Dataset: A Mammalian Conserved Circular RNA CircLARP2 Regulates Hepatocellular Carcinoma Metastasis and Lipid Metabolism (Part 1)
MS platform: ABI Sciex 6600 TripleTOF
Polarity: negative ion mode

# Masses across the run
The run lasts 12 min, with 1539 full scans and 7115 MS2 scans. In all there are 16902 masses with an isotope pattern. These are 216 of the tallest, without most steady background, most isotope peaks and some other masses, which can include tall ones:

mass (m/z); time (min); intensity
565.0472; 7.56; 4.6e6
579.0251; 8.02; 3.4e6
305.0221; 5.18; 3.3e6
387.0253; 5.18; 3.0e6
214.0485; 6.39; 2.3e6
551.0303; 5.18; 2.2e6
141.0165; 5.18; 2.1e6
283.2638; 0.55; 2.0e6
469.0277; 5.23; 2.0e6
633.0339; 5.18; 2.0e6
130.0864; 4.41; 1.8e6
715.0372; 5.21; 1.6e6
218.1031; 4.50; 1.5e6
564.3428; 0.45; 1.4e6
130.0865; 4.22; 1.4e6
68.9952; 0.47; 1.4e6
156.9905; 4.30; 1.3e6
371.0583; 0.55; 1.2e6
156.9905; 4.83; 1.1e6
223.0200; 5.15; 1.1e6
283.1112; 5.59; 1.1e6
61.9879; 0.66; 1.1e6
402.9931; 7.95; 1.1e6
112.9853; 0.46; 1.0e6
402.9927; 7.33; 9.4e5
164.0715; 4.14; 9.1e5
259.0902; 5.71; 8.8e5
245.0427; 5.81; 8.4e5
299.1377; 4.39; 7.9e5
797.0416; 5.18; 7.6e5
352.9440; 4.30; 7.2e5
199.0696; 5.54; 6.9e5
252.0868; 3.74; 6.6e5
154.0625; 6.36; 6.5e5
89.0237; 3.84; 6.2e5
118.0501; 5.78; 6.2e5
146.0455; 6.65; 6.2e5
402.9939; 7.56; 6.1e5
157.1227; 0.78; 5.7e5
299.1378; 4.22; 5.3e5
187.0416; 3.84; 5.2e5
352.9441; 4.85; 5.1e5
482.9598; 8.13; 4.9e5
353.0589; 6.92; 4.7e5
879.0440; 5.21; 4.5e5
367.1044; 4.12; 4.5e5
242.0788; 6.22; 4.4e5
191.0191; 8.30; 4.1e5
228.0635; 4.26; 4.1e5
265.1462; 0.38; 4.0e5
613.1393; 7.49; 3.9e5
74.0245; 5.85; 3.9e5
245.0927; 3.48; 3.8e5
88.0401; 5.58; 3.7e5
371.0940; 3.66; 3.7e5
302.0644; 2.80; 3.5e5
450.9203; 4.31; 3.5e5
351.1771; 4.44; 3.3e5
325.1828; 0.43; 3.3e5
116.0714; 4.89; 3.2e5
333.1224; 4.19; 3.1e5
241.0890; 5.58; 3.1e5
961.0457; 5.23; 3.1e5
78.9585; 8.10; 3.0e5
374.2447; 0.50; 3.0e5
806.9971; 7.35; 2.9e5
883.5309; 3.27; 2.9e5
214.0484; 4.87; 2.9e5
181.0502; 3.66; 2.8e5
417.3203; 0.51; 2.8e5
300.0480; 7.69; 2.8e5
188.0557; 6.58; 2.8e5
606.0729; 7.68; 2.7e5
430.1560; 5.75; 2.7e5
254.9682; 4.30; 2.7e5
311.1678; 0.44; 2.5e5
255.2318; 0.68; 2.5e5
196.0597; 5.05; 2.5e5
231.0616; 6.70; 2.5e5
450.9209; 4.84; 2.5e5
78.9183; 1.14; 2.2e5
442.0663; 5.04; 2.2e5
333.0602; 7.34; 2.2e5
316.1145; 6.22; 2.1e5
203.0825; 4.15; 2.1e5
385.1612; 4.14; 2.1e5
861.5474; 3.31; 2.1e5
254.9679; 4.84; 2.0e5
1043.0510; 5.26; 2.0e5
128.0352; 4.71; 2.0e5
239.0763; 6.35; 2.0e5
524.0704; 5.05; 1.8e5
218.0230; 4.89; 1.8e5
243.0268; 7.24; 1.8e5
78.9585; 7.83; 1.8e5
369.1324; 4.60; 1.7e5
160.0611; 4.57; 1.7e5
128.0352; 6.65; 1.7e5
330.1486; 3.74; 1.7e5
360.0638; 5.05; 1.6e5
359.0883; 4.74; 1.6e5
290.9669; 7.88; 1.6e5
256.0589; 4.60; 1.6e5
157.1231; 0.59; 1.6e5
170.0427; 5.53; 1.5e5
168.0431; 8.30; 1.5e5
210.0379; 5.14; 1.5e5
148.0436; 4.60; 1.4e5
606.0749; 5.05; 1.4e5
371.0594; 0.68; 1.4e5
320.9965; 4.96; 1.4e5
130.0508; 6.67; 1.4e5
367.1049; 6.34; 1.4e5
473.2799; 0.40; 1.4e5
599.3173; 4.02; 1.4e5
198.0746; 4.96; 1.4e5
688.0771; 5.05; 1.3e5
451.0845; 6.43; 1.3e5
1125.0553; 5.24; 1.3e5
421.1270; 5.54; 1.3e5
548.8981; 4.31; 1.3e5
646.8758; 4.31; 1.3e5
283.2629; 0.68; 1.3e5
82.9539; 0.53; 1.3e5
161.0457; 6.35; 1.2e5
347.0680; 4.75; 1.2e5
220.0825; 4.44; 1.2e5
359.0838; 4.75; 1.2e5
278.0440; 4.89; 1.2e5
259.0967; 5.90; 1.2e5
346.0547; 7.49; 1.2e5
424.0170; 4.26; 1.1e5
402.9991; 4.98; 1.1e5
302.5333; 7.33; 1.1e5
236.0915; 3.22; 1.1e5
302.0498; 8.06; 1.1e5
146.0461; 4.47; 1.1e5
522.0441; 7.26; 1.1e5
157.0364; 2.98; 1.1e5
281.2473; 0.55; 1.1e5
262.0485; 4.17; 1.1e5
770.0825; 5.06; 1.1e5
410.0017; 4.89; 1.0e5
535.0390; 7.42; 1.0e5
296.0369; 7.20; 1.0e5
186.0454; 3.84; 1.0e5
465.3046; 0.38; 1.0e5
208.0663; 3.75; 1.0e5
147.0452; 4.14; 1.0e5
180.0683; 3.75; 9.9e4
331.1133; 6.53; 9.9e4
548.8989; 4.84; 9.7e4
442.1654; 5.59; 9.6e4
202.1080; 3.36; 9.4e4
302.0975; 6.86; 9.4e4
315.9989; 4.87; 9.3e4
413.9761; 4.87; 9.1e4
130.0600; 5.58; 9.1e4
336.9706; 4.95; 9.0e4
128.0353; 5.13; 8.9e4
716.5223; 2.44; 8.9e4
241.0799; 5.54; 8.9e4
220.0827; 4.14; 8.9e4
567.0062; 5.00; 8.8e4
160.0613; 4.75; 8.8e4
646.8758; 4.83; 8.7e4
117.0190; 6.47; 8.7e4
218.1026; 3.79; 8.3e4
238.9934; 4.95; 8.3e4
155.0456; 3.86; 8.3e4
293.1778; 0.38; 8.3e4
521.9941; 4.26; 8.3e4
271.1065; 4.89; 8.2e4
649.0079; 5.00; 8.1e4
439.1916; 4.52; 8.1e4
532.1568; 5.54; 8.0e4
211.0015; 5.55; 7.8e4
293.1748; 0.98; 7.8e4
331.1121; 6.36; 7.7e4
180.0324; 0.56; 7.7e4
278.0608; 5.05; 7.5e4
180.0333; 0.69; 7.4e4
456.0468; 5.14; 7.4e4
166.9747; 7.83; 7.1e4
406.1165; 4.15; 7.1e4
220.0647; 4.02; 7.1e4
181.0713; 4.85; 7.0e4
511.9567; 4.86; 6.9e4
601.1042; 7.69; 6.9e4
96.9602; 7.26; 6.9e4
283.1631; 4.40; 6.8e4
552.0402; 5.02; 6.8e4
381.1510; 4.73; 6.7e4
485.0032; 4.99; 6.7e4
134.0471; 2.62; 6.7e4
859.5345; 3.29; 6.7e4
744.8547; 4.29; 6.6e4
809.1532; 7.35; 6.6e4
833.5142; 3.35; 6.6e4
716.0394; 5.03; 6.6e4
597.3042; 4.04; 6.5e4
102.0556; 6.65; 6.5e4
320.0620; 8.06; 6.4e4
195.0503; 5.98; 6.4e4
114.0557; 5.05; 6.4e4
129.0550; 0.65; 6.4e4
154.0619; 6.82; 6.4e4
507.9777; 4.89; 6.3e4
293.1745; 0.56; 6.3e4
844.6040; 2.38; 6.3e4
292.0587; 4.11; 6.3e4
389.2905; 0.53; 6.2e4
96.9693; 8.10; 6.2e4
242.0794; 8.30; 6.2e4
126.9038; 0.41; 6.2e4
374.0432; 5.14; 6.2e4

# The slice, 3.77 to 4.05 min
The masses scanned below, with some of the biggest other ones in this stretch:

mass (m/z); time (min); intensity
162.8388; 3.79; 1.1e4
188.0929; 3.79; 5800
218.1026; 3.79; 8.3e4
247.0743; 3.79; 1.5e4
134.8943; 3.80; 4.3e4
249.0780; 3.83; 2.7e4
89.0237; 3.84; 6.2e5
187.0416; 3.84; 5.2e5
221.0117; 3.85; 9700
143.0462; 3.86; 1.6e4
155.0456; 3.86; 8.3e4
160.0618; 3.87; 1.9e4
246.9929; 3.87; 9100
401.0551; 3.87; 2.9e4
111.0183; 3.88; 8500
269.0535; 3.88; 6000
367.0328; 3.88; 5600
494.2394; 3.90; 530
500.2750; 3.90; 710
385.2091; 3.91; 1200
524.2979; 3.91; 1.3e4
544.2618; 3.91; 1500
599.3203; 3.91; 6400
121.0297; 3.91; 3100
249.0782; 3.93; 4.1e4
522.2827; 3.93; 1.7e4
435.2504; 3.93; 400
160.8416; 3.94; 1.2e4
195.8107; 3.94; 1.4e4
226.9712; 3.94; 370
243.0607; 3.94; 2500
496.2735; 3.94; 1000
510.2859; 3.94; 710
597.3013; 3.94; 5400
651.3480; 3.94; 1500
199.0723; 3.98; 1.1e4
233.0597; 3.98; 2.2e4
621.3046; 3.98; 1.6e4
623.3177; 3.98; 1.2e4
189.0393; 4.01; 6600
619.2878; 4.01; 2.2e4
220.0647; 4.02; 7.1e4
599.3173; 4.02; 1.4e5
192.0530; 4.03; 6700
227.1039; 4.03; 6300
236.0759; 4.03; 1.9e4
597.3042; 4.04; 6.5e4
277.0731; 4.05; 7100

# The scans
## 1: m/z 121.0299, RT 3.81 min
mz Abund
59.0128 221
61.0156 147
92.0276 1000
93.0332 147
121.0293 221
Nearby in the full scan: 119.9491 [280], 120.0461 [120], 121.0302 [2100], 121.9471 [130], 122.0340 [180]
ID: Tentatively 4-hydroxybenzaldehyde, O=Cc1ccc(O)cc1 or a related isomer (C7H6O2, [M-H]-). (p = 0.54).
Chance of each structure for C7H6O2 [M-H]-:
- 0.25 4-hydroxybenzaldehyde, O=Cc1ccc(O)cc1
- 0.13 3-Hydroxybenzaldehyde, O=Cc1cccc(O)c1
- 0.11 2-Hydroxybenzaldehyde, O=Cc1ccccc1O
- 0.51 something else

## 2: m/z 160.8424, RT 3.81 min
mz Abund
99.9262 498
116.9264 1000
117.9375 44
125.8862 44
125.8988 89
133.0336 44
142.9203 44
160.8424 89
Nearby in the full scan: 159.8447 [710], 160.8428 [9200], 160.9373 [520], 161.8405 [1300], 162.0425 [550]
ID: Reads as inorganic or metal-containing ion. This scan alone may not settle the call. (p = 0.76)

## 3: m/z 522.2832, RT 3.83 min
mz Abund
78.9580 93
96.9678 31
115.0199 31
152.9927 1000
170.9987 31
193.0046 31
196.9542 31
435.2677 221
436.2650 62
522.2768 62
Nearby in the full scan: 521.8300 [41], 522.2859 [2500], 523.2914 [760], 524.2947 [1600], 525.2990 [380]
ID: Ion formula C24H45NO9P-; adduct and structure open.

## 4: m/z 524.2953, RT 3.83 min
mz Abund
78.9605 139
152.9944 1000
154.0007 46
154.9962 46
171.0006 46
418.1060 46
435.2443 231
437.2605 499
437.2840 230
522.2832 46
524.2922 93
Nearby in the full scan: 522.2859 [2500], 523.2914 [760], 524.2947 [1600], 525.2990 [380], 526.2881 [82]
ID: Ion formula probably C24H47NO9P-. This scan alone may not settle the call.

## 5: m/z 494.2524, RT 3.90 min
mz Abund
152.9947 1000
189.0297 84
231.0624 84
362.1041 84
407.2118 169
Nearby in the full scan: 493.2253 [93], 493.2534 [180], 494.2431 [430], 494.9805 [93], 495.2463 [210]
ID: Probably LPS 16:1, C22H42NO9P, as [M-H]-. (p = 0.81).
Peaks:
- 152.9947 C3H6O5P-
- 231.0624 C6H16O7P-

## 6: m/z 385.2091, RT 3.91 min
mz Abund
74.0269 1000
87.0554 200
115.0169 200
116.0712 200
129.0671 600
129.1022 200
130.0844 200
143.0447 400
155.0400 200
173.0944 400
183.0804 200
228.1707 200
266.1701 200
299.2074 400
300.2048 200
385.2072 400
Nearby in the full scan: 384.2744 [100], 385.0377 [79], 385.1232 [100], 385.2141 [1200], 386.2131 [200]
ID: Neutral losses: C3H2O3 to 299.2074. By mass alone: 116.0712 C5H10NO2-, 87.0554 C3H7N2O-.

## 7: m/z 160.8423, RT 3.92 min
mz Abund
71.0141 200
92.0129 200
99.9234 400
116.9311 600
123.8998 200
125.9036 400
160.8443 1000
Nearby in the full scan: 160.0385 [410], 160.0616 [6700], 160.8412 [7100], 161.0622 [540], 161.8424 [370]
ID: Reads as inorganic or metal-containing ion. (p = 0.80)

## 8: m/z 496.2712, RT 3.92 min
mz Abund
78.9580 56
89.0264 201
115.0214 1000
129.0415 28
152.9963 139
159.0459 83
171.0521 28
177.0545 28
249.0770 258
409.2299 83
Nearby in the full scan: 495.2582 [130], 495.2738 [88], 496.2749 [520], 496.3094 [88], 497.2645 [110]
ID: Ion formula probably C22H43NO9P-. This scan alone may not settle the call. Some main peaks are unassigned, so the spectrum may be mixed.

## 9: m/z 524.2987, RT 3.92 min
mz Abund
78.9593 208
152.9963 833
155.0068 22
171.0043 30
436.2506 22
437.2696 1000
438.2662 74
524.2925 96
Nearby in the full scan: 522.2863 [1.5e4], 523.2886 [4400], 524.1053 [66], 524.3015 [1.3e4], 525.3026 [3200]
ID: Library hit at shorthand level: LPS 18:0 | C24H48NO9P | [M-H]-. Belongs to lysophosphatidylserine.
Peaks:
- 78.9593 O3P-
- 152.9963 C3H6O5P-
- 437.2696 C21H42O7P-

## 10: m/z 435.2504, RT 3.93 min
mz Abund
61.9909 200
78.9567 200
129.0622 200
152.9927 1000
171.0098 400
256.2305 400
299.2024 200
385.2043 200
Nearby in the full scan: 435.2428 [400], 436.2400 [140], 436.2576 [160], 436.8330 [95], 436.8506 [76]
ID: Ion formula probably C21H40O7P-. Possibly formed in the source. Some main peaks are unassigned, so the spectrum may be mixed.

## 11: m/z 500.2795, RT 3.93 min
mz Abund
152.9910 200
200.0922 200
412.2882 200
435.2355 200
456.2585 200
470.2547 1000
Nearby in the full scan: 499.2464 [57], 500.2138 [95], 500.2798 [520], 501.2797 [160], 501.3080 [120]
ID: Ion formula probably C25H43NO7P-. Another ion of the same compound would help confirm this. Some main peaks are unassigned, so the spectrum may be mixed.

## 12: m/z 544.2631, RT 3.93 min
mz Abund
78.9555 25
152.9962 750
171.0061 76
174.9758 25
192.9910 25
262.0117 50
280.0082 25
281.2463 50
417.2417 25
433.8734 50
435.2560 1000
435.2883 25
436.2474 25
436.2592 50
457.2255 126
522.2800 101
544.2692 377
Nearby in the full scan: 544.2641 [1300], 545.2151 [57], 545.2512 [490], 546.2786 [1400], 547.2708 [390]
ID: Ion formula C24H44NNaO9P-; adduct and structure open. Another ion of the same compound would help confirm this.

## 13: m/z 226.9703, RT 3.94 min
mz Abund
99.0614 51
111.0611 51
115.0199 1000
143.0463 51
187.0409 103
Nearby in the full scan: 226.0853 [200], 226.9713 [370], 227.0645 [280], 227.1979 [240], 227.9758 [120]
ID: Not annotated. The spectrum may be mixed.

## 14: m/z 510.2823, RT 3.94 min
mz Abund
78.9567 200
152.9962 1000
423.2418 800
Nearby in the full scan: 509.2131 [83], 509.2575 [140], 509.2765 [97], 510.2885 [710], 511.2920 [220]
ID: Probably LPS 17:0, C23H46NO9P, as [M-H]-. (p = 0.81).
Peaks:
- 152.9962 C3H6O5P-

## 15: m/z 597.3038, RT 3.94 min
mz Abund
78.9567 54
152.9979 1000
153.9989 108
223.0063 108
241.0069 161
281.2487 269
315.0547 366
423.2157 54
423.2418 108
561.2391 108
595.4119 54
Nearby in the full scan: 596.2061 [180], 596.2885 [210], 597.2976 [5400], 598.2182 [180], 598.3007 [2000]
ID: Ion formula C27H50O12P-; adduct and structure open. This scan alone may not settle the call.

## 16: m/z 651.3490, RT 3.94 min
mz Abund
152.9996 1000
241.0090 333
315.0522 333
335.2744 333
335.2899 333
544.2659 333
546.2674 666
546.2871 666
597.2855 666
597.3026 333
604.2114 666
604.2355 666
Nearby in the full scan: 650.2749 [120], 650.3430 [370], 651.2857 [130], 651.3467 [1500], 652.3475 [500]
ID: Ion formula probably C31H56O12P-.

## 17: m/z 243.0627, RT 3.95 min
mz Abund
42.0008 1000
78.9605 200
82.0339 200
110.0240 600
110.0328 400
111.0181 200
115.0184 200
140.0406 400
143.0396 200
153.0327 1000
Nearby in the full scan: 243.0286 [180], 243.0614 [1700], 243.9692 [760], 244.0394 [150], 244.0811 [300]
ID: Ion formula C9H11N2O6-; adduct and structure open. Some main peaks are unassigned, so the spectrum may be mixed.

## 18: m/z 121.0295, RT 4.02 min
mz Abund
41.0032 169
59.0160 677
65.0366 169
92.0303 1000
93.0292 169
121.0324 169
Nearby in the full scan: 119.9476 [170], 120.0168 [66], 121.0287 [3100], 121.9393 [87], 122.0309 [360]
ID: C7H5O2-; most likely C7H6O2 as [M-H]-. No structure assigned. Some main peaks are unassigned, so the spectrum may be mixed.

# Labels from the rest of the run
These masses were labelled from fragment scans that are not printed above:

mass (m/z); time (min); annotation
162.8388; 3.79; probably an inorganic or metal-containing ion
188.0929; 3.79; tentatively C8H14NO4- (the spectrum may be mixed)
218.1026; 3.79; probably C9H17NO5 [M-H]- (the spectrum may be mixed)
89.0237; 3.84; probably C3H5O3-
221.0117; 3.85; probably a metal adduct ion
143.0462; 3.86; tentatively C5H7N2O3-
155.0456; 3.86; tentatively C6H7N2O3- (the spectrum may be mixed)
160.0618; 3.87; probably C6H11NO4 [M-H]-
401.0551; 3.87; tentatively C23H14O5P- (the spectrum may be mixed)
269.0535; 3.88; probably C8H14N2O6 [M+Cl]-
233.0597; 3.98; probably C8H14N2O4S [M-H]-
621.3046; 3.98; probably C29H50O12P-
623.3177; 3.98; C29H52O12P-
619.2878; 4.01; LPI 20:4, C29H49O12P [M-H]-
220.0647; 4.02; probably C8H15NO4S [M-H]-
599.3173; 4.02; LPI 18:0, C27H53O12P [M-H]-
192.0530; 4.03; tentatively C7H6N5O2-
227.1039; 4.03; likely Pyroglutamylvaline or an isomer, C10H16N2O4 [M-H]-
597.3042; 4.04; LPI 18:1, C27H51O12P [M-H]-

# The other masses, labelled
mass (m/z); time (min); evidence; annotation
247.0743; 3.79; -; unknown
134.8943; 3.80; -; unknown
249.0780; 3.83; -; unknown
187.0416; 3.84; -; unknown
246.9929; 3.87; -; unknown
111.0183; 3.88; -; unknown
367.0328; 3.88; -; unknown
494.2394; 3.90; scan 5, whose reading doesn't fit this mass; unknown
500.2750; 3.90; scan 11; tentatively C25H43NO7P- (the spectrum may be mixed)
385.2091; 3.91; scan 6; unknown
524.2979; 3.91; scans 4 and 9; putatively LPS 18:0, C24H48NO9P [M-H]-
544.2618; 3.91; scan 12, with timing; C24H44NNaO9P-, probably an in-source fragment of the molecule that gives 651.3480 (tentatively C31H56O12P-)
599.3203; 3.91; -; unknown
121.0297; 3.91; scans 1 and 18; tentatively 4-hydroxybenzaldehyde or an isomer, C7H6O2 [M-H]-
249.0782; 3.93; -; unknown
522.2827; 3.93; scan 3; probably C24H45NO9P-
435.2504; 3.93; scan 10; tentatively C21H40O7P- (the spectrum may be mixed)
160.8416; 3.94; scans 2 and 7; probably an inorganic or metal-containing ion
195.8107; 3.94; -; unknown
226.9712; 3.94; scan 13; unknown
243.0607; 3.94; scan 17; probably C9H11N2O6- (the spectrum may be mixed)
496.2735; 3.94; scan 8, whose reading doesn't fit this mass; unknown
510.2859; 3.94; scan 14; likely LPS 17:0, C23H46NO9P [M-H]-
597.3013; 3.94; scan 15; probably C27H50O12P-
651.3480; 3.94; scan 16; tentatively C31H56O12P-
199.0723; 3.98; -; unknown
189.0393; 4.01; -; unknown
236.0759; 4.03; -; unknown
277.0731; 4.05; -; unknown